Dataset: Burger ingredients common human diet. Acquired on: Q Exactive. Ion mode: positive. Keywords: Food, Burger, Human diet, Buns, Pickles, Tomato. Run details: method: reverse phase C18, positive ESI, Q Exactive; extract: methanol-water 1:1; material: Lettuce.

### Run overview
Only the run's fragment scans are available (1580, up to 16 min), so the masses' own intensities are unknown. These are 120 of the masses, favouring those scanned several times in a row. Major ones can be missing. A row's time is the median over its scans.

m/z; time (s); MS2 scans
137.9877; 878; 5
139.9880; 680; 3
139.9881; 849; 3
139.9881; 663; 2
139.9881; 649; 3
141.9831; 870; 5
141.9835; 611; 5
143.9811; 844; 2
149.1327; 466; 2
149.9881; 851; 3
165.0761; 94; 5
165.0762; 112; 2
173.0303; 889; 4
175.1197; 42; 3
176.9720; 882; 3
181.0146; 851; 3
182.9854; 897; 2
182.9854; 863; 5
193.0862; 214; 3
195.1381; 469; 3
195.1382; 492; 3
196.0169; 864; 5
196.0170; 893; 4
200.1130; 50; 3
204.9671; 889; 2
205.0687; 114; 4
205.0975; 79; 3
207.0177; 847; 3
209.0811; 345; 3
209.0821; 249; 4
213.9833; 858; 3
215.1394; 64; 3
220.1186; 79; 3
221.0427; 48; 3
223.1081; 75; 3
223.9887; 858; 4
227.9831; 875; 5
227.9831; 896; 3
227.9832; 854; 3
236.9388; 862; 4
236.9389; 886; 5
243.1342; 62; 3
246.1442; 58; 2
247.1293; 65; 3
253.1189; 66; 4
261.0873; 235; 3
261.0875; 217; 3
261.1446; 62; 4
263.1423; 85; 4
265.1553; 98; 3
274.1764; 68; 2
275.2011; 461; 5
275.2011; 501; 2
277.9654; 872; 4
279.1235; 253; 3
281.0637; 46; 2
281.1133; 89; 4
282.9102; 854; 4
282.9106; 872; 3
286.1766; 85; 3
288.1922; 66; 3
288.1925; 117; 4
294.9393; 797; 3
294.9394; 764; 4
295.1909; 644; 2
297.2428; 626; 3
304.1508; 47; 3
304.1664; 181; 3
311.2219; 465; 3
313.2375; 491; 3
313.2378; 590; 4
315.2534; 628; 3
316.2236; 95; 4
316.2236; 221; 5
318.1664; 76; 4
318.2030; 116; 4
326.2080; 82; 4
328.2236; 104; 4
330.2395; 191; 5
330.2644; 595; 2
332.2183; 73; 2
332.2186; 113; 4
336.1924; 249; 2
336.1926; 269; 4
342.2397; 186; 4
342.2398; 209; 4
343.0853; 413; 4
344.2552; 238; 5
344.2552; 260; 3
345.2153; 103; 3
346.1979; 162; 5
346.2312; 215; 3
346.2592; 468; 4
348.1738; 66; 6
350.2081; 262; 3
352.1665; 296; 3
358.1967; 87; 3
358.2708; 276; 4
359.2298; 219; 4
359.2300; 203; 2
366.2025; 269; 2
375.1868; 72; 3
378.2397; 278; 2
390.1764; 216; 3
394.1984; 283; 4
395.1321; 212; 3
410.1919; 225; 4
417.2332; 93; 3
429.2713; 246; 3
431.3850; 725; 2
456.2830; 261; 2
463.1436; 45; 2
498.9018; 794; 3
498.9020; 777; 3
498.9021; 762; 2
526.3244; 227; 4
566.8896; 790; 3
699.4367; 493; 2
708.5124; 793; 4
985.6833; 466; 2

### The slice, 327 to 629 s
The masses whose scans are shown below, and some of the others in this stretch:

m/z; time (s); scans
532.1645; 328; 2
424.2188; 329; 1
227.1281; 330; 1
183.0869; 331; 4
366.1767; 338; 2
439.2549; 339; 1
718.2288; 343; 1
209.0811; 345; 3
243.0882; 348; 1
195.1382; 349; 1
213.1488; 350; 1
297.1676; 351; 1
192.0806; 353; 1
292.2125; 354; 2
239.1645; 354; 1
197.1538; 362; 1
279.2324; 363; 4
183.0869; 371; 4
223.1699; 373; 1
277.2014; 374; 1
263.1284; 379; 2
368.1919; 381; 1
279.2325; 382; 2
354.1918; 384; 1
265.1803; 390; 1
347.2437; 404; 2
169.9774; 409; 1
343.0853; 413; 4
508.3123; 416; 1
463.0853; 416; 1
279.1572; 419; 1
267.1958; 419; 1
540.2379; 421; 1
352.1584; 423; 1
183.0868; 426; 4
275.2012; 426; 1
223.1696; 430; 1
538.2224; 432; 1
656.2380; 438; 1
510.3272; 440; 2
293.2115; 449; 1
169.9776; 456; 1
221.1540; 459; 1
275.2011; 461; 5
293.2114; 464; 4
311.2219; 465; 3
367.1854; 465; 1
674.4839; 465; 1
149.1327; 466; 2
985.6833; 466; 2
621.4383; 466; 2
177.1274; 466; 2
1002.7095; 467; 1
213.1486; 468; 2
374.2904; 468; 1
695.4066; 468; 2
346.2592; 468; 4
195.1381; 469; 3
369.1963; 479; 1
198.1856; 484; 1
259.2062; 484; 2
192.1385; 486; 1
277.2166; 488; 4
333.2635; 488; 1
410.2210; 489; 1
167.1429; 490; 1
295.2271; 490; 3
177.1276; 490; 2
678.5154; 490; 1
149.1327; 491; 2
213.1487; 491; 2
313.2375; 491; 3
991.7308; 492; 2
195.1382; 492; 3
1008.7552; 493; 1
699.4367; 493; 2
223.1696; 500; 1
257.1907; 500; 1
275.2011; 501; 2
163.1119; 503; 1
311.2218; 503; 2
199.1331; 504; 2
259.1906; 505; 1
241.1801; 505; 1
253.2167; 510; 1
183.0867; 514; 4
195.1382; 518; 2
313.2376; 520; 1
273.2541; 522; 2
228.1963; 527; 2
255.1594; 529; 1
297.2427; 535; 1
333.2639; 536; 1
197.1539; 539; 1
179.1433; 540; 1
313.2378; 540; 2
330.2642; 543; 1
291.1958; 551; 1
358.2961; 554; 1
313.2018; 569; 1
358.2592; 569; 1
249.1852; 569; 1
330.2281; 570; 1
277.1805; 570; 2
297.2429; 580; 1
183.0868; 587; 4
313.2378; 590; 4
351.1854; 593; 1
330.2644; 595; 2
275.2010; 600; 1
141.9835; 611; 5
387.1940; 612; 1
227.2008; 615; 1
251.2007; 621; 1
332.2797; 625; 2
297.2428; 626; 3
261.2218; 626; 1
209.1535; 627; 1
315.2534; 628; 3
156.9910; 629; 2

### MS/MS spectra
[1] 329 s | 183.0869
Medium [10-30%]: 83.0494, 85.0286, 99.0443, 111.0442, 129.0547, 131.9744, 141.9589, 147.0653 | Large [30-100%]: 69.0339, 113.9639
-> [M+H]+ of C6H14O6; probably Mannitol, OCC(O)C(O)C(O)C(O)CO or a near isomer. Confidence 0.77.
Fragment ions: m/z 69.0339 C4H5O+ | m/z 83.0494 C5H7O+ | m/z 85.0286 C4H5O2+ | m/z 99.0443 C5H7O2+ | m/z 111.0442 C6H7O2+ | m/z 129.0547 C6H9O3+ loss of 3 H2O | m/z 147.0653 C6H11O4+ loss of 2 H2O
Structure candidates for C6H14O6 [M+H]+, most likely first: Mannitol, OCC(O)C(O)C(O)C(O)CO, p=0.33 | 3-(hydroxymethyl)pentane-1,2,3,4,5-pentol, OCC(O)C(O)(CO)C(O)CO, p=0.03 | 3-[(1S)-1,2-dihydroxyethoxy]butane-1,2,4-triol, OCC(O)OC(CO)C(O)CO, p=0.03 | other, p=0.61

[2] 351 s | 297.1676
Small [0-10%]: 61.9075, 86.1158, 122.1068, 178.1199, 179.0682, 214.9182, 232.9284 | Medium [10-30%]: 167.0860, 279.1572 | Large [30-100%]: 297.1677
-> C14H26NaO5+; most likely C14H26O5 as [M+Na]+. No structure assigned. This ion alone may not settle the call. Confidence 0.88.
Fragment ions: m/z 179.0682 C8H12NaO3+ | m/z 279.1572 C14H24NaO4+ loss of H2O | m/z 297.1677 C14H26NaO5+ precursor

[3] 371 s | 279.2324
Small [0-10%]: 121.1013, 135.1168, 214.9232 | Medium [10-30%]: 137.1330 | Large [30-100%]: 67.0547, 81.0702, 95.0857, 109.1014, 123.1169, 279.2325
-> Ion formula C18H31O2+; adduct and structure open. Confidence 1.00.
Fragment ions: m/z 67.0547 C5H7+ | m/z 81.0702 C6H9+ | m/z 95.0857 C7H11+ | m/z 109.1014 C8H13+ | m/z 121.1013 C9H13+ | m/z 123.1169 C9H15+ | m/z 135.1168 C10H15+ | m/z 137.1330 C10H17+ | m/z 279.2325 C18H31O2+ precursor

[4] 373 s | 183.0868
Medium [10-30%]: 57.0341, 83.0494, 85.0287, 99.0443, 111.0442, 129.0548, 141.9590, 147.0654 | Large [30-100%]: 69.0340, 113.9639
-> [M+H]+ of C6H14O6; probably Mannitol, OCC(O)C(O)C(O)C(O)CO or a near isomer. Confidence 0.81.
Fragment ions: m/z 57.0341 C3H5O+ | m/z 69.0340 C4H5O+ | m/z 83.0494 C5H7O+ | m/z 85.0287 C4H5O2+ | m/z 99.0443 C5H7O2+ | m/z 111.0442 C6H7O2+ | m/z 129.0548 C6H9O3+ loss of 3 H2O | m/z 147.0654 C6H11O4+ loss of 2 H2O

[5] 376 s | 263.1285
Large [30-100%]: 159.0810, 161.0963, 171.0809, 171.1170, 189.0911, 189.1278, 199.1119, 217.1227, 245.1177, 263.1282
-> C15H19O4+; most likely C15H18O4 as [M+H]+. No structure assigned. Confidence 0.83. Class: Prenol lipids.
Fragment ions: m/z 159.0810 C11H11O+ | m/z 161.0963 C11H13O+ | m/z 171.0809 C12H11O+ loss of C3H8O3 | m/z 171.1170 C13H15+ loss of C2H4O4 | m/z 189.0911 C12H13O2+ loss of C3H6O2 | m/z 189.1278 C13H17O+ loss of C2H2O3 | m/z 199.1119 C14H15O+ loss of CH2O2 + H2O | m/z 217.1227 C14H17O2+ loss of CH2O2 | m/z 245.1177 C15H17O3+ loss of H2O | m/z 263.1282 C15H19O4+ precursor

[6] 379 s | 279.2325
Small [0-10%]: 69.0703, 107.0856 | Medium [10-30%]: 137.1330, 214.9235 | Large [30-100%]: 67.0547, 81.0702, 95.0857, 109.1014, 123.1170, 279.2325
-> Ion formula C18H31O2+; adduct and structure open. Confidence 1.00.
Fragment ions: m/z 67.0547 C5H7+ | m/z 69.0703 C5H9+ | m/z 81.0702 C6H9+ | m/z 95.0857 C7H11+ | m/z 107.0856 C8H11+ | m/z 109.1014 C8H13+ | m/z 123.1170 C9H15+ | m/z 137.1330 C10H17+ | m/z 279.2325 C18H31O2+ precursor

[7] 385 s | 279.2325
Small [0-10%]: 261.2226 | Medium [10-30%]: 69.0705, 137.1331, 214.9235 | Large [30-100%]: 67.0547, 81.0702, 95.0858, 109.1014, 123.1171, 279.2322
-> Ion formula C18H31O2+; adduct and structure open. Confidence 1.00. Class: Fatty Acyls.
Fragment ions: m/z 67.0547 C5H7+ | m/z 69.0705 C5H9+ | m/z 81.0702 C6H9+ | m/z 95.0858 C7H11+ | m/z 109.1014 C8H13+ | m/z 123.1171 C9H15+ | m/z 137.1331 C10H17+ | m/z 261.2226 C18H29O+ loss of H2O | m/z 279.2322 C18H31O2+ precursor

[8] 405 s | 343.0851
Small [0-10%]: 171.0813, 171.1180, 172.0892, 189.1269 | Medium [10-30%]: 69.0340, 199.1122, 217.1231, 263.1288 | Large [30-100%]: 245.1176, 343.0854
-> C15H19O7S+; most likely C15H18O7S as [M+H]+. No structure assigned. Confidence 0.93.
Fragment ions: m/z 69.0340 C4H5O+ | m/z 171.0813 C12H11O+ | m/z 171.1180 C13H15+ | m/z 189.1269 C13H17O+ | m/z 199.1122 C14H15O+ | m/z 217.1231 C14H17O2+ | m/z 245.1176 C15H17O3+ loss of H2O4S | m/z 263.1288 C15H19O4+ loss of SO3 | m/z 343.0854 C15H19O7S+ precursor
Structure candidates for C15H18O7S [M+H]+, most likely first: 8-deacetylmatricarin-8-sulfate, CC1=CC(=O)C2=C(C)CC(OS(=O)(=O)O)C3C(C)C(=O)OC3C12, p=0.14 | other, p=0.86

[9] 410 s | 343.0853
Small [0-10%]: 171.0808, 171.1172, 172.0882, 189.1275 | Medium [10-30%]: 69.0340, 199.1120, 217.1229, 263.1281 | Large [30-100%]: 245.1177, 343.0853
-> C15H19O7S+; most likely C15H18O7S as [M+H]+. No structure assigned. Confidence 0.93.
Fragment ions: m/z 69.0340 C4H5O+ | m/z 171.0808 C12H11O+ | m/z 171.1172 C13H15+ | m/z 189.1275 C13H17O+ | m/z 199.1120 C14H15O+ | m/z 217.1229 C14H17O2+ | m/z 245.1177 C15H17O3+ loss of H2O4S | m/z 263.1281 C15H19O4+ loss of SO3 | m/z 343.0853 C15H19O7S+ precursor
Structure candidates for C15H18O7S [M+H]+, most likely first: 8-deacetylmatricarin-8-sulfate, CC1=CC(=O)C2=C(C)CC(OS(=O)(=O)O)C3C(C)C(=O)OC3C12, p=0.14 | other, p=0.86

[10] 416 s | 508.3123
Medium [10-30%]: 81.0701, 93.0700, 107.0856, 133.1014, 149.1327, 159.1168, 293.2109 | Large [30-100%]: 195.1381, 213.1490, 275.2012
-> C24H46NO10+; most likely C24H42O10 as [M+NH4]+. No structure assigned. Confidence 0.96. Class: Fatty Acyls.
Fragment ions: m/z 81.0701 C6H9+ | m/z 93.0700 C7H9+ | m/z 107.0856 C8H11+ | m/z 133.1014 C10H13+ | m/z 149.1327 C11H17+ | m/z 159.1168 C12H15+ | m/z 195.1381 C12H19O2+ | m/z 213.1490 C12H21O3+ | m/z 275.2012 C18H27O2+

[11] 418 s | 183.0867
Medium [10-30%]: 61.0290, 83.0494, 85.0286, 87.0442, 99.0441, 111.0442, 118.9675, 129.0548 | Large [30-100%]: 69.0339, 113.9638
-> [M+H]+ of C6H14O6; probably Mannitol, OCC(O)C(O)C(O)C(O)CO or a near isomer. Confidence 0.80.
Fragment ions: m/z 61.0290 C2H5O2+ | m/z 69.0339 C4H5O+ | m/z 83.0494 C5H7O+ | m/z 85.0286 C4H5O2+ | m/z 87.0442 C4H7O2+ | m/z 99.0441 C5H7O2+ | m/z 111.0442 C6H7O2+ | m/z 129.0548 C6H9O3+ loss of 3 H2O

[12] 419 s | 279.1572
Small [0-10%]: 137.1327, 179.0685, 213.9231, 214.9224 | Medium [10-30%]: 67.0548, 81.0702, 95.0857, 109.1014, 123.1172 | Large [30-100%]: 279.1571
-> Tentative composition C14H24NaO4+. Confidence 0.56.
Fragment ions: m/z 67.0548 C5H7+ | m/z 81.0702 C6H9+ | m/z 95.0857 C7H11+ | m/z 109.1014 C8H13+ | m/z 123.1172 C9H15+ | m/z 137.1327 C10H17+ | m/z 179.0685 C8H12NaO3+ | m/z 279.1571 C14H24NaO4+ precursor

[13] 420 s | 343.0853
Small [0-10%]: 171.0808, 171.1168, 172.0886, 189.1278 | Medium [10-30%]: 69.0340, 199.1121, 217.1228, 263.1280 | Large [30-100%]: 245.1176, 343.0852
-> C15H19O7S+; most likely C15H18O7S as [M+H]+. No structure assigned. Confidence 0.93.
Fragment ions: m/z 69.0340 C4H5O+ | m/z 171.0808 C12H11O+ | m/z 171.1168 C13H15+ | m/z 189.1278 C13H17O+ | m/z 199.1121 C14H15O+ | m/z 217.1228 C14H17O2+ | m/z 245.1176 C15H17O3+ loss of H2O4S | m/z 263.1280 C15H19O4+ loss of SO3 | m/z 343.0852 C15H19O7S+ precursor
Structure candidates for C15H18O7S [M+H]+, most likely first: 8-deacetylmatricarin-8-sulfate, CC1=CC(=O)C2=C(C)CC(OS(=O)(=O)O)C3C(C)C(=O)OC3C12, p=0.14 | other, p=0.86

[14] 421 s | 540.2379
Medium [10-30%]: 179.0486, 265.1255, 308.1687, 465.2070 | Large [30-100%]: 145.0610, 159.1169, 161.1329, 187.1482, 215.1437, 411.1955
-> Formula C25H37N3O8S, ion [M+H]+. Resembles Inunolide-Glutathione (CC1=CCC2C(CC(C)=CCC1)OC(=O)C2CSCC(NC(=O)CCC(N)C(=O)O)C(=O)NCC(=O)O) but not peak for peak; possibly an isomer.
Fragment ions: m/z 145.0610 C5H9N2O3+ | m/z 159.1169 C12H15+ | m/z 161.1329 C12H17+ | m/z 187.1482 C14H19+ | m/z 215.1437 C15H19O+ | m/z 265.1255 C15H21O2S+ | m/z 308.1687 C17H26NO2S+ | m/z 411.1955 C20H31N2O5S+ | m/z 465.2070 C23H33N2O6S+ loss of C2H5NO2

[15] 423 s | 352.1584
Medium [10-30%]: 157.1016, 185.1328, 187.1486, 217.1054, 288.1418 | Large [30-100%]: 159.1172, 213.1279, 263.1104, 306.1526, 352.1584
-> [M+H]+, C18H25NO4S, C=C1CCC2C(CSCC(N)C(=O)O)C(=O)OC2C2C(=C)CCC12, Dehydrocostuslacton-Cysteine [level 2].
Fragment ions: m/z 157.1016 C12H13+ | m/z 159.1172 C12H15+ | m/z 185.1328 C14H17+ | m/z 187.1486 C14H19+ | m/z 213.1279 C15H17O+ | m/z 217.1054 C14H17S+ | m/z 263.1104 C15H19O2S+ (piece *SCC1C(=O)OC2C1CCC(=C)C1CCC(=C)C12) | m/z 288.1418 C17H22NOS+ loss of CH2O2 + H2O | m/z 306.1526 C17H24NO2S+ loss of CH2O2 | m/z 352.1584 C18H26NO4S+ precursor

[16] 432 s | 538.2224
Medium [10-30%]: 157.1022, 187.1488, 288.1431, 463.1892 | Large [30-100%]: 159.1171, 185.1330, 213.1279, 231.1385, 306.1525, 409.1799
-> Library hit: C=C1CCC2C(CSCC(NC(=O)CCC(N)C(=O)O)C(=O)NCC(=O)O)C(=O)OC2C2C(=C)CCC12; C25H35N3O8S; [M+H]+.
Fragment ions: m/z 157.1022 C12H13+ | m/z 159.1171 C12H15+ | m/z 185.1330 C14H17+ | m/z 187.1488 C14H19+ | m/z 213.1279 C15H17O+ | m/z 231.1385 C15H19O2+ (piece *CC1C(=O)OC2C1CCC(=C)C1CCC(=C)C12) | m/z 288.1431 C17H22NOS+ | m/z 306.1525 C17H24NO2S+ | m/z 409.1799 C20H29N2O5S+ | m/z 463.1892 C23H31N2O6S+ loss of C2H5NO2

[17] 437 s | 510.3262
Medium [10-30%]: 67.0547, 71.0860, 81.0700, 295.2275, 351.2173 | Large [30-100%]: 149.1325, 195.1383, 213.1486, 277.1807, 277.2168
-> C24H48NO10+; most likely C24H44O10 as [M+NH4]+. No structure assigned. Confidence 0.96.
Fragment ions: m/z 67.0547 C5H7+ | m/z 71.0860 C5H11+ | m/z 81.0700 C6H9+ | m/z 149.1325 C11H17+ | m/z 195.1383 C12H19O2+ | m/z 213.1486 C12H21O3+ | m/z 277.1807 C17H25O3+ | m/z 277.2168 C18H29O2+

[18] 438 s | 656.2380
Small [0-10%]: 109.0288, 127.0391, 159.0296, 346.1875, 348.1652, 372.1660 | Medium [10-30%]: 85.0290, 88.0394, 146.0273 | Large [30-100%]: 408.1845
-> Small ions: 127.0391 C6H7O3+, 109.0288 C6H5O2+, 88.0394 C3H6NO2+, 85.0290 C4H5O2+. No formula scored well. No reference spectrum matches.

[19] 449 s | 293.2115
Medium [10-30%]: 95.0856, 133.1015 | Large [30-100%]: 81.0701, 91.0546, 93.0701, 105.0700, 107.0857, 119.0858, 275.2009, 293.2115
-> Ion formula C18H29O3+; adduct and structure open. Confidence 1.00.
Fragment ions: m/z 81.0701 C6H9+ | m/z 91.0546 C7H7+ | m/z 93.0701 C7H9+ | m/z 95.0856 C7H11+ | m/z 105.0700 C8H9+ | m/z 107.0857 C8H11+ | m/z 119.0858 C9H11+ | m/z 133.1015 C10H13+ | m/z 275.2009 C18H27O2+ loss of H2O | m/z 293.2115 C18H29O3+ precursor

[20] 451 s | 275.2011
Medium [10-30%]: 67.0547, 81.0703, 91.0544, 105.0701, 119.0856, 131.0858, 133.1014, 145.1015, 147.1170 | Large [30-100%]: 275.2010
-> Ion formula C18H27O2+; adduct and structure open. Confidence 1.00. Class: Fatty Acyls.
Fragment ions: m/z 67.0547 C5H7+ | m/z 81.0703 C6H9+ | m/z 91.0544 C7H7+ | m/z 105.0701 C8H9+ | m/z 119.0856 C9H11+ | m/z 131.0858 C10H11+ | m/z 133.1014 C10H13+ | m/z 145.1015 C11H13+ | m/z 147.1170 C11H15+ | m/z 275.2010 C18H27O2+ precursor

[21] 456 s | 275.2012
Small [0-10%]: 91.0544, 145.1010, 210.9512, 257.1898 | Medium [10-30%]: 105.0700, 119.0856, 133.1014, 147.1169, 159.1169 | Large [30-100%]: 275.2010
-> Ion formula C18H27O2+; adduct and structure open. Possibly formed in the source. Confidence 1.00.
Fragment ions: m/z 91.0544 C7H7+ | m/z 105.0700 C8H9+ | m/z 119.0856 C9H11+ | m/z 133.1014 C10H13+ | m/z 145.1010 C11H13+ | m/z 147.1169 C11H15+ | m/z 159.1169 C12H15+ | m/z 257.1898 C18H25O+ loss of H2O | m/z 275.2010 C18H27O2+ precursor

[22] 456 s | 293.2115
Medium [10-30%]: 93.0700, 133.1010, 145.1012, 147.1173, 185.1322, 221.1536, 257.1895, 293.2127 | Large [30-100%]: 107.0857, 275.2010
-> Ion formula C18H29O3+; adduct and structure open. Confidence 1.00.
Fragment ions: m/z 93.0700 C7H9+ | m/z 107.0857 C8H11+ | m/z 133.1010 C10H13+ | m/z 145.1012 C11H13+ | m/z 147.1173 C11H15+ | m/z 221.1536 C14H21O2+ loss of C4H8O | m/z 257.1895 C18H25O+ loss of 2 H2O | m/z 275.2010 C18H27O2+ loss of H2O | m/z 293.2127 C18H29O3+ precursor

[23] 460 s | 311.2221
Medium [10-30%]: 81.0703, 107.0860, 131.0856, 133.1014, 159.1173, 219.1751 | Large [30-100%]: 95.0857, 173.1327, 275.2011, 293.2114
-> Ion formula C18H31O4+; adduct and structure open. Confidence 1.00.
Fragment ions: m/z 81.0703 C6H9+ | m/z 95.0857 C7H11+ | m/z 107.0860 C8H11+ | m/z 131.0856 C10H11+ | m/z 133.1014 C10H13+ | m/z 159.1173 C12H15+ | m/z 219.1751 C15H23O+ loss of C3H8O3 | m/z 275.2011 C18H27O2+ loss of 2 H2O | m/z 293.2114 C18H29O3+ loss of H2O

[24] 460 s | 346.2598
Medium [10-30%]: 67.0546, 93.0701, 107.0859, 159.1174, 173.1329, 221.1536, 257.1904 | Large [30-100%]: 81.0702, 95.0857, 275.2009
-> C18H36NO5+; most likely C18H32O5 as [M+NH4]+. No structure assigned. Confidence 0.98.
Fragment ions: m/z 67.0546 C5H7+ | m/z 81.0702 C6H9+ | m/z 93.0701 C7H9+ | m/z 95.0857 C7H11+ | m/z 107.0859 C8H11+ | m/z 159.1174 C12H15+ | m/z 173.1329 C13H17+ | m/z 257.1904 C18H25O+ | m/z 275.2009 C18H27O2+

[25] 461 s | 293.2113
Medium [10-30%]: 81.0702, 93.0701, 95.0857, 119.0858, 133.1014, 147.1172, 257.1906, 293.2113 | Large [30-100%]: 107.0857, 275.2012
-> Ion formula C18H29O3+; adduct and structure open. Possibly formed in the source. Confidence 1.00.
Fragment ions: m/z 81.0702 C6H9+ | m/z 93.0701 C7H9+ | m/z 95.0857 C7H11+ | m/z 107.0857 C8H11+ | m/z 119.0858 C9H11+ | m/z 133.1014 C10H13+ | m/z 147.1172 C11H15+ | m/z 257.1906 C18H25O+ loss of 2 H2O | m/z 275.2012 C18H27O2+ loss of H2O | m/z 293.2113 C18H29O3+ precursor

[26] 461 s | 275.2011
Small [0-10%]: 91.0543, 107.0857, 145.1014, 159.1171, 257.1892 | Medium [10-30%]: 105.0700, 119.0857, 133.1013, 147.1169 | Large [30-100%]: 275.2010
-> Ion formula C18H27O2+; adduct and structure open. Possibly formed in the source. Confidence 1.00.
Fragment ions: m/z 91.0543 C7H7+ | m/z 105.0700 C8H9+ | m/z 107.0857 C8H11+ | m/z 119.0857 C9H11+ | m/z 133.1013 C10H13+ | m/z 145.1014 C11H13+ | m/z 147.1169 C11H15+ | m/z 159.1171 C12H15+ | m/z 275.2010 C18H27O2+ precursor

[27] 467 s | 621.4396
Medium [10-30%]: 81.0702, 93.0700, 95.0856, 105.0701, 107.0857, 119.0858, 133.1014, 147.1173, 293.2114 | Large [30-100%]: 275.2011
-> Ion formula C36H61O8+; adduct and structure open. Confidence 0.98.
Fragment ions: m/z 81.0702 C6H9+ | m/z 93.0700 C7H9+ | m/z 95.0856 C7H11+ | m/z 105.0701 C8H9+ | m/z 107.0857 C8H11+ | m/z 119.0858 C9H11+ | m/z 133.1014 C10H13+ | m/z 147.1173 C11H15+ | m/z 275.2011 C18H27O2+ | m/z 293.2114 C18H29O3+

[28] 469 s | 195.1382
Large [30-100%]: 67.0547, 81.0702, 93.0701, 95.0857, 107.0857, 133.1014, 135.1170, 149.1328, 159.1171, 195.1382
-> Ion formula C12H19O2+; adduct and structure open. Confidence 1.00.
Fragment ions: m/z 67.0547 C5H7+ | m/z 81.0702 C6H9+ | m/z 93.0701 C7H9+ | m/z 95.0857 C7H11+ | m/z 107.0857 C8H11+ loss of C4H8O2 | m/z 133.1014 C10H13+ loss of C2H6O2 | m/z 135.1170 C10H15+ loss of C2H4O2 | m/z 149.1328 C11H17+ loss of CH2O2 | m/z 159.1171 C12H15+ loss of 2 H2O | m/z 195.1382 C12H19O2+ precursor

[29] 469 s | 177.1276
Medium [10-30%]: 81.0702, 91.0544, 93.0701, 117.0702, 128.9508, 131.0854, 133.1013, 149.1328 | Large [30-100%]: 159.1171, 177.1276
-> Ion formula C12H17O+; adduct and structure open. Confidence 1.00.
Fragment ions: m/z 81.0702 C6H9+ loss of C6H8O | m/z 91.0544 C7H7+ loss of C5H10O | m/z 93.0701 C7H9+ loss of C5H8O | m/z 117.0702 C9H9+ loss of C3H8O | m/z 131.0854 C10H11+ loss of C2H6O | m/z 133.1013 C10H13+ loss of C2H4O | m/z 149.1328 C11H17+ loss of CO | m/z 159.1171 C12H15+ loss of H2O | m/z 177.1276 C12H17O+ precursor

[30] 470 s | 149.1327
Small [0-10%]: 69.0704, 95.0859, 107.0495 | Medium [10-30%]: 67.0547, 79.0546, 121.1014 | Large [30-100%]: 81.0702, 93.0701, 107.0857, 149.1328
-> Ion formula C11H17+; adduct and structure open. Confidence 1.00.
Fragment ions: m/z 67.0547 C5H7+ loss of C6H10 | m/z 69.0704 C5H9+ loss of C6H8 | m/z 79.0546 C6H7+ loss of C5H10 | m/z 81.0702 C6H9+ loss of C5H8 | m/z 93.0701 C7H9+ loss of C4H8 | m/z 95.0859 C7H11+ loss of C4H6 | m/z 107.0857 C8H11+ loss of C3H6 | m/z 121.1014 C9H13+ loss of C2H4 | m/z 149.1328 C11H17+ precursor

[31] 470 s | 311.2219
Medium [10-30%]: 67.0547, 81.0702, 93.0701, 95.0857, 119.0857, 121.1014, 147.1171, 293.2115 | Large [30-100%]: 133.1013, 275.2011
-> Elutes with scan 24, and together they fit one molecule, C18H32O5, as [M+NH4]+ there and [M+H-H2O]+ here. The ion is then C18H31O4+.
Fragment ions: m/z 67.0547 C5H7+ | m/z 81.0702 C6H9+ | m/z 93.0701 C7H9+ | m/z 95.0857 C7H11+ | m/z 119.0857 C9H11+ | m/z 121.1014 C9H13+ | m/z 133.1013 C10H13+ | m/z 147.1171 C11H15+ | m/z 275.2011 C18H27O2+ loss of 2 H2O | m/z 293.2115 C18H29O3+ loss of H2O

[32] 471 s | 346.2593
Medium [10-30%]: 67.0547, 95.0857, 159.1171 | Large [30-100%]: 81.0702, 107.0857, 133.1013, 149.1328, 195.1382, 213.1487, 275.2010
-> C18H36NO5+; most likely C18H32O5 as [M+NH4]+. No structure assigned. Confidence 0.99.
Fragment ions: m/z 67.0547 C5H7+ | m/z 81.0702 C6H9+ | m/z 95.0857 C7H11+ | m/z 107.0857 C8H11+ | m/z 133.1013 C10H13+ | m/z 149.1328 C11H17+ | m/z 159.1171 C12H15+ | m/z 213.1487 C12H21O3+ | m/z 275.2010 C18H27O2+

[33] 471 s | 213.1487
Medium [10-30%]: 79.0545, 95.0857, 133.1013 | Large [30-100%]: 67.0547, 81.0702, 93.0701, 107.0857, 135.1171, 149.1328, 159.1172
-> Ion formula C12H21O3+; adduct and structure open. Confidence 1.00.
Fragment ions: m/z 67.0547 C5H7+ | m/z 79.0545 C6H7+ | m/z 81.0702 C6H9+ | m/z 93.0701 C7H9+ | m/z 95.0857 C7H11+ | m/z 107.0857 C8H11+ | m/z 133.1013 C10H13+ | m/z 135.1171 C10H15+ loss of C2H6O3 | m/z 149.1328 C11H17+ loss of CH2O2 + H2O | m/z 159.1172 C12H15+ loss of 3 H2O

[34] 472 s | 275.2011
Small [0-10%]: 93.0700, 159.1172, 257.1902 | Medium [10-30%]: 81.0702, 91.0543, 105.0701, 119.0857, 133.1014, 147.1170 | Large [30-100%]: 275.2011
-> Ion formula C18H27O2+; adduct and structure open. Possibly formed in the source. Confidence 1.00.
Fragment ions: m/z 81.0702 C6H9+ | m/z 91.0543 C7H7+ | m/z 93.0700 C7H9+ | m/z 105.0701 C8H9+ | m/z 119.0857 C9H11+ | m/z 133.1014 C10H13+ | m/z 147.1170 C11H15+ | m/z 159.1172 C12H15+ | m/z 257.1902 C18H25O+ loss of H2O | m/z 275.2011 C18H27O2+ precursor

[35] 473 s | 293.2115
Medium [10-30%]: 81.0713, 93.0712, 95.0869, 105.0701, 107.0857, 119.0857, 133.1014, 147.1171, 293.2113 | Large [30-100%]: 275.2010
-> Ion formula C18H29O3+; adduct and structure open. Confidence 0.99.
Fragment ions: m/z 105.0701 C8H9+ | m/z 107.0857 C8H11+ | m/z 119.0857 C9H11+ | m/z 133.1014 C10H13+ | m/z 147.1171 C11H15+ | m/z 275.2010 C18H27O2+ loss of H2O | m/z 293.2113 C18H29O3+ precursor

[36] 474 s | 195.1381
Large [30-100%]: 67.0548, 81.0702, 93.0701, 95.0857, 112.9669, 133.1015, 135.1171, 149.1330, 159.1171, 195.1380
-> Ion formula C12H19O2+; adduct and structure open. Confidence 1.00.
Fragment ions: m/z 67.0548 C5H7+ | m/z 81.0702 C6H9+ | m/z 93.0701 C7H9+ | m/z 95.0857 C7H11+ | m/z 133.1015 C10H13+ loss of C2H6O2 | m/z 135.1171 C10H15+ loss of C2H4O2 | m/z 149.1330 C11H17+ loss of CH2O2 | m/z 159.1171 C12H15+ loss of 2 H2O | m/z 195.1380 C12H19O2+ precursor

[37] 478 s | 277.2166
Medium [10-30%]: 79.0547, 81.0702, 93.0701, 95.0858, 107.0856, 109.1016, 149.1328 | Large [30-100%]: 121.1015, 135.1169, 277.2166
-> Ion formula C18H29O2+; adduct and structure open. Confidence 1.00.
Fragment ions: m/z 79.0547 C6H7+ | m/z 81.0702 C6H9+ | m/z 93.0701 C7H9+ | m/z 95.0858 C7H11+ | m/z 107.0856 C8H11+ | m/z 109.1016 C8H13+ | m/z 121.1015 C9H13+ | m/z 135.1169 C10H15+ | m/z 149.1328 C11H17+ | m/z 277.2166 C18H29O2+ precursor

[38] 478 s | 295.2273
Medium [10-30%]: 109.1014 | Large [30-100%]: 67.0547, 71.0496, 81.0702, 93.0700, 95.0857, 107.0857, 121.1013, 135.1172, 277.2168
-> Ion formula C18H31O3+; adduct and structure open. Confidence 1.00.
Fragment ions: m/z 67.0547 C5H7+ | m/z 71.0496 C4H7O+ | m/z 81.0702 C6H9+ | m/z 93.0700 C7H9+ | m/z 95.0857 C7H11+ | m/z 107.0857 C8H11+ | m/z 109.1014 C8H13+ | m/z 121.1013 C9H13+ | m/z 135.1172 C10H15+ | m/z 277.2168 C18H29O2+ loss of H2O

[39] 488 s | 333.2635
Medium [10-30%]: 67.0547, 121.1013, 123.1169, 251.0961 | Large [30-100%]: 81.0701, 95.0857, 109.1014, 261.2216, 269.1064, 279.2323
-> C18H37O5+; most likely C18H36O5 as [M+H]+. No structure assigned. Confidence 0.95.
Fragment ions: m/z 67.0547 C5H7+ | m/z 81.0701 C6H9+ | m/z 95.0857 C7H11+ | m/z 109.1014 C8H13+ | m/z 121.1013 C9H13+ | m/z 123.1169 C9H15+ | m/z 261.2216 C18H29O+ | m/z 279.2323 C18H31O2+ loss of 3 H2O
Structure candidates for C18H36O5 [M+H]+, most likely first: CCCCCC(O)C(O)CC(O)CCCCCCCCC(=O)O (in silico), p=0.05 | 9,10,13-trihydroxystearic acid, CCCCCC(O)CCC(O)C(O)CCCCCCCC(=O)O, p=0.04 | 9,12,13-trihydroxyoctadecanoic acid, CCCCCC(O)C(O)CCC(O)CCCCCCCC(=O)O (in silico), p=0.03 | other, p=0.88

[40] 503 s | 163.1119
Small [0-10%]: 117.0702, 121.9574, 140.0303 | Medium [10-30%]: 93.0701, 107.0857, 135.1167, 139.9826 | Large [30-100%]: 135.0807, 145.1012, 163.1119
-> Ion formula C11H15O+; adduct and structure open. Confidence 1.00.
Fragment ions: m/z 93.0701 C7H9+ loss of C4H6O | m/z 107.0857 C8H11+ loss of C3H4O | m/z 117.0702 C9H9+ loss of C2H6O | m/z 135.0807 C9H11O+ loss of C2H4 | m/z 135.1167 C10H15+ loss of CO | m/z 145.1012 C11H13+ loss of H2O | m/z 163.1119 C11H15O+ precursor

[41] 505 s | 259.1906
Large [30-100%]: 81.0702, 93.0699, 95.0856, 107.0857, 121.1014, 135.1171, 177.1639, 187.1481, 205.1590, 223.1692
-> C14H27O4+; most likely C14H26O4 as [M+H]+. No structure assigned. Confidence 0.89.
Fragment ions: m/z 81.0702 C6H9+ | m/z 93.0699 C7H9+ | m/z 95.0856 C7H11+ | m/z 107.0857 C8H11+ | m/z 121.1014 C9H13+ | m/z 135.1171 C10H15+ | m/z 177.1639 C13H21+ | m/z 187.1481 C14H19+ | m/z 205.1590 C14H21O+ loss of 3 H2O | m/z 223.1692 C14H23O2+ loss of 2 H2O

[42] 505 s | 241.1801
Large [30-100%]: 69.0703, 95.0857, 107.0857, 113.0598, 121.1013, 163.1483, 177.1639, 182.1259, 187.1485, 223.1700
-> Comes out with scan 41, and together they fit one molecule, C14H26O4, as [M+H]+ there and [M+H-H2O]+ here. The ion is then C14H25O3+.
Fragment ions: m/z 69.0703 C5H9+ | m/z 95.0857 C7H11+ | m/z 107.0857 C8H11+ | m/z 121.1013 C9H13+ | m/z 163.1483 C12H19+ loss of C2H6O3 | m/z 177.1639 C13H21+ loss of CH2O2 + H2O | m/z 187.1485 C14H19+ loss of 3 H2O | m/z 223.1700 C14H23O2+ loss of H2O

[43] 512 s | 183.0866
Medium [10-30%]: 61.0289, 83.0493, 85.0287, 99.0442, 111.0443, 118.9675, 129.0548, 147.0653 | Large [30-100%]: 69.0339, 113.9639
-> [M+H]+ of C6H14O6; probably Mannitol, OCC(O)C(O)C(O)C(O)CO or a near isomer. Confidence 0.80.
Fragment ions: m/z 61.0289 C2H5O2+ | m/z 69.0339 C4H5O+ | m/z 83.0493 C5H7O+ | m/z 85.0287 C4H5O2+ | m/z 99.0442 C5H7O2+ | m/z 111.0443 C6H7O2+ | m/z 129.0548 C6H9O3+ loss of 3 H2O | m/z 147.0653 C6H11O4+ loss of 2 H2O

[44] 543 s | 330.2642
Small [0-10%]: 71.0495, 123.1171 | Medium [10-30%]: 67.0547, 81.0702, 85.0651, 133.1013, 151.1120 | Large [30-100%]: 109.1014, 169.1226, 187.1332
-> C18H36NO4+; most likely C18H32O4 as [M+NH4]+. No structure assigned. Confidence 0.92.
Fragment ions: m/z 67.0547 C5H7+ | m/z 71.0495 C4H7O+ | m/z 81.0702 C6H9+ | m/z 85.0651 C5H9O+ | m/z 109.1014 C8H13+ | m/z 123.1171 C9H15+ | m/z 133.1013 C10H13+ | m/z 151.1120 C10H15O+ | m/z 169.1226 C10H17O2+ | m/z 187.1332 C10H19O3+

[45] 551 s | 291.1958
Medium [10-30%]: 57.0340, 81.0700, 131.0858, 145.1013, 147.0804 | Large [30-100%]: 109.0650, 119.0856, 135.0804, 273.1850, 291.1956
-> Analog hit: FA 18:2;O3 | [M+H-2H2O]+ | delta -2.0157 | -H2. (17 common, 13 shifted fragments) Ion formula C18H27O3+. The scaffold is a hypothesis.
Fragment ions: m/z 81.0700 C6H9+ | m/z 109.0650 C7H9O+ | m/z 119.0856 C9H11+ | m/z 131.0858 C10H11+ | m/z 135.0804 C9H11O+ | m/z 145.1013 C11H13+ | m/z 147.0804 C10H11O+ | m/z 273.1850 C18H25O2+ loss of H2O | m/z 291.1956 C18H27O3+ precursor

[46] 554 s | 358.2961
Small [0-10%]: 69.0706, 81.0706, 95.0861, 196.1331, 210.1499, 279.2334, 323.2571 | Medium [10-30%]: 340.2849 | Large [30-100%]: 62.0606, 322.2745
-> Ion formula C20H40NO4+; adduct and structure open. Confidence 0.99.
Fragment ions: m/z 62.0606 C2H8NO+ | m/z 69.0706 C5H9+ | m/z 81.0706 C6H9+ | m/z 95.0861 C7H11+ | m/z 196.1331 C11H18NO2+ | m/z 322.2745 C20H36NO2+ loss of 2 H2O | m/z 340.2849 C20H38NO3+ loss of H2O

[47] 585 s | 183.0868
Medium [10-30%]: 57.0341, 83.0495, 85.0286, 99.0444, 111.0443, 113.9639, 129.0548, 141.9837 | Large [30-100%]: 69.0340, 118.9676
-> [M+H]+ of C6H14O6; probably Mannitol, OCC(O)C(O)C(O)C(O)CO or a near isomer. Confidence 0.79.
Fragment ions: m/z 57.0341 C3H5O+ | m/z 69.0340 C4H5O+ | m/z 83.0495 C5H7O+ | m/z 85.0286 C4H5O2+ | m/z 99.0444 C5H7O2+ | m/z 111.0443 C6H7O2+ | m/z 129.0548 C6H9O3+ loss of 3 H2O

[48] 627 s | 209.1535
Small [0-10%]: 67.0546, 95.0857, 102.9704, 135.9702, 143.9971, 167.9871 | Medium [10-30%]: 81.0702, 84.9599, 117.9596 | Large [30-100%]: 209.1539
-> Tentative composition C13H21O2+.

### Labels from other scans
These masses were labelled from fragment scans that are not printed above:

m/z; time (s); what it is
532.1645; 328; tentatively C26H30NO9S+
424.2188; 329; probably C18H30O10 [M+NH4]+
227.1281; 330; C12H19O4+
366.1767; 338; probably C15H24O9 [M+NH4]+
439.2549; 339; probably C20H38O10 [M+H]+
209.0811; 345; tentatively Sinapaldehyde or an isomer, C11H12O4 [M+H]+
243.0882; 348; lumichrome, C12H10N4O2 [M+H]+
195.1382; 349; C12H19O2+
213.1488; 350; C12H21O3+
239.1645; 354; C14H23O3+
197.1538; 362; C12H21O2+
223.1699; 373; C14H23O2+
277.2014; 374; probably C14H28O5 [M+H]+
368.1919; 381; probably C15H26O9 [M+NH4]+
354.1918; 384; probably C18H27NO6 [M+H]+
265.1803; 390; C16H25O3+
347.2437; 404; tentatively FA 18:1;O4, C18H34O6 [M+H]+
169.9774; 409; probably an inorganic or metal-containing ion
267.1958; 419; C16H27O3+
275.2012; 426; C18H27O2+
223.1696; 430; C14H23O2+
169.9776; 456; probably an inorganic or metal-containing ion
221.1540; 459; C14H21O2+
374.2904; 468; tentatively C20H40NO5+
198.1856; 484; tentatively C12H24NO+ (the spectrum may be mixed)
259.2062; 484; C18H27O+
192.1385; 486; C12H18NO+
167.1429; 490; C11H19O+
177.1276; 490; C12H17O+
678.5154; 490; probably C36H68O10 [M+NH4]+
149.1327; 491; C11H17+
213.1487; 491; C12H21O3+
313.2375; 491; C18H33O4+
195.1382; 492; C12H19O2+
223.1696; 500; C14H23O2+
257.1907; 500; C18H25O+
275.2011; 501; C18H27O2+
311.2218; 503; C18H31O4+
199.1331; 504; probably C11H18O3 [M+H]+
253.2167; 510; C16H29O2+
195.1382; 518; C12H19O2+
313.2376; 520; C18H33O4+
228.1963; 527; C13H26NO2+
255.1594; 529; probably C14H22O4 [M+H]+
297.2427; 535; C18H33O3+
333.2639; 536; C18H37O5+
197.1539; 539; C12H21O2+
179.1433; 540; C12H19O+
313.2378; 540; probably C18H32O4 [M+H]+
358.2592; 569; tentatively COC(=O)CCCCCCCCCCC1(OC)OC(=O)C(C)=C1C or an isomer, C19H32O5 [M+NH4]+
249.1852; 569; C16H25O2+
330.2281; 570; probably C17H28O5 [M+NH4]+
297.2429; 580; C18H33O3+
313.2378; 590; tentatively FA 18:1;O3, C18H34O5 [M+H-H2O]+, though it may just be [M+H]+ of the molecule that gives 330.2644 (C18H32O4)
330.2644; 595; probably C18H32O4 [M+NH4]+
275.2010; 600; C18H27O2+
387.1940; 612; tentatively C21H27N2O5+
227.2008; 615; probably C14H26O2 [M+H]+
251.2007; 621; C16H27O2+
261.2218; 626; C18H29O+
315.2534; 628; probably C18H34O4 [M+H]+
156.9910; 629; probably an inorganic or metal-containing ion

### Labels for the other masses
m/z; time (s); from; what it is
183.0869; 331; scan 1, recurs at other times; likely Mannitol or an isomer, C6H14O6 [M+H]+ (perhaps background, or a peak's tail)
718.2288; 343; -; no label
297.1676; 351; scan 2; probably C14H26O5 [M+Na]+
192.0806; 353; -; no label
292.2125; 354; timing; probably [M+NH4]+ of the molecule that gives 297.1676 (C14H26O5)
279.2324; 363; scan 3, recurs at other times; C18H31O2+ (perhaps background, or a peak's tail)
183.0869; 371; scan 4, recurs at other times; likely Mannitol or an isomer, C6H14O6 [M+H]+ (perhaps background, or a peak's tail)
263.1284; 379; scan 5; probably C15H18O4 [M+H]+
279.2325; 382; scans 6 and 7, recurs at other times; C18H31O2+ (perhaps background, or a peak's tail)
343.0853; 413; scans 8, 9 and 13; probably C15H18O7S [M+H]+
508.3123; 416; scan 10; probably C24H42O10 [M+NH4]+
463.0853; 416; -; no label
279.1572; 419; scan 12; tentatively C14H24NaO4+
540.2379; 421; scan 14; tentatively Inunolide-Glutathione or an isomer, C25H37N3O8S [M+H]+
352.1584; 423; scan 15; putatively Dehydrocostuslacton-Cysteine, C18H25NO4S [M+H]+
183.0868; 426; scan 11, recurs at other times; likely Mannitol or an isomer, C6H14O6 [M+H]+ (perhaps background, or a peak's tail)
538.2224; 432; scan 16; putatively C=C1CCC2C(CSCC(NC(=O)CCC(N)C(=O)O)C(=O)NCC(=O)O)C(=O)OC2C2C(=C)CCC12, C25H35N3O8S [M+H]+
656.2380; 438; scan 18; no label
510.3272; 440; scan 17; probably C24H44O10 [M+NH4]+
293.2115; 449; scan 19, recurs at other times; C18H29O3+ (perhaps background, or a peak's tail)
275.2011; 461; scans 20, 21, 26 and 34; C18H27O2+
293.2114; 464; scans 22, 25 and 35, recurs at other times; C18H29O3+ (perhaps background, or a peak's tail)
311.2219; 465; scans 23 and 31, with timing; probably [M+H-H2O]+ of the molecule that gives 346.2592 (C18H32O5)
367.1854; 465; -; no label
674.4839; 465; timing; probably [2M+NH4]+ of the molecule that gives 346.2592 (C18H32O5)
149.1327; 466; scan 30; C11H17+
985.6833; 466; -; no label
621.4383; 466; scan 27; C36H61O8+
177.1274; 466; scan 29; C12H17O+
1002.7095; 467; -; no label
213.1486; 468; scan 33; C12H21O3+
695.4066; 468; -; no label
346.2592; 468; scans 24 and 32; probably C18H32O5 [M+NH4]+
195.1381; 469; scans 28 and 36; C12H19O2+
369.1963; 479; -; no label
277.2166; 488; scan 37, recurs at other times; C18H29O2+ (perhaps background, or a peak's tail)
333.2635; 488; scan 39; probably C18H36O5 [M+H]+
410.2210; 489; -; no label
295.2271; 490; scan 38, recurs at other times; C18H31O3+ (perhaps background, or a peak's tail)
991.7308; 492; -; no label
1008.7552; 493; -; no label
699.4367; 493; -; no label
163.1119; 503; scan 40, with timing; probably [M+H-2H2O]+ of the molecule that gives 199.1331 (C11H18O3)
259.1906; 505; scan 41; probably C14H26O4 [M+H]+
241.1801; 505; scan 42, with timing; probably [M+H-H2O]+ of the molecule that gives 259.1906 (C14H26O4)
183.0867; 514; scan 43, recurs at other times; likely Mannitol or an isomer, C6H14O6 [M+H]+ (perhaps background, or a peak's tail)
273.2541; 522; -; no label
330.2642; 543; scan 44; probably C18H32O4 [M+NH4]+
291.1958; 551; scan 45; C18H27O3+
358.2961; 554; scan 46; C20H40NO4+
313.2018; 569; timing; probably [M+H]+ of the molecule that gives 330.2281 (C17H28O5)
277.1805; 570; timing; probably [M+H-2H2O]+ of the molecule that gives 330.2281 (C17H28O5)
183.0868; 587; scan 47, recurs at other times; likely Mannitol or an isomer, C6H14O6 [M+H]+ (perhaps background, or a peak's tail)
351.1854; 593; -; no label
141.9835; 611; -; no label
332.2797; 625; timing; probably [M+NH4]+ of the molecule that gives 315.2534 (C18H34O4)
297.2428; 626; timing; probably [M+H-H2O]+ of the molecule that gives 315.2534 (C18H34O4)
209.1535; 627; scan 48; tentatively C13H21O2+

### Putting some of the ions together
- At 351 s, 2 masses probably come from one molecule, C14H26O5: 297.1676 [M+Na]+ and 292.2125 [M+NH4]+.
- At 468 s, 3 masses probably come from one molecule, C18H32O5: 346.2592 [M+NH4]+, 311.2219 [M+H-H2O]+ and 674.4839 [2M+NH4]+.
- At 504 s, 2 masses probably come from one molecule, C11H18O3: 199.1331 [M+H]+ and 163.1119 [M+H-2H2O]+.
- At 505 s, 2 masses probably come from one molecule, C14H26O4: 259.1906 [M+H]+ and 241.1801 [M+H-H2O]+.
- At 570 s, 3 masses probably come from one molecule, C17H28O5: 330.2281 [M+NH4]+, 313.2018 [M+H]+ and 277.1805 [M+H-2H2O]+.
- At 628 s, 3 masses probably come from one molecule, C18H34O4: 315.2534 [M+H]+, 332.2797 [M+NH4]+ and 297.2428 [M+H-H2O]+.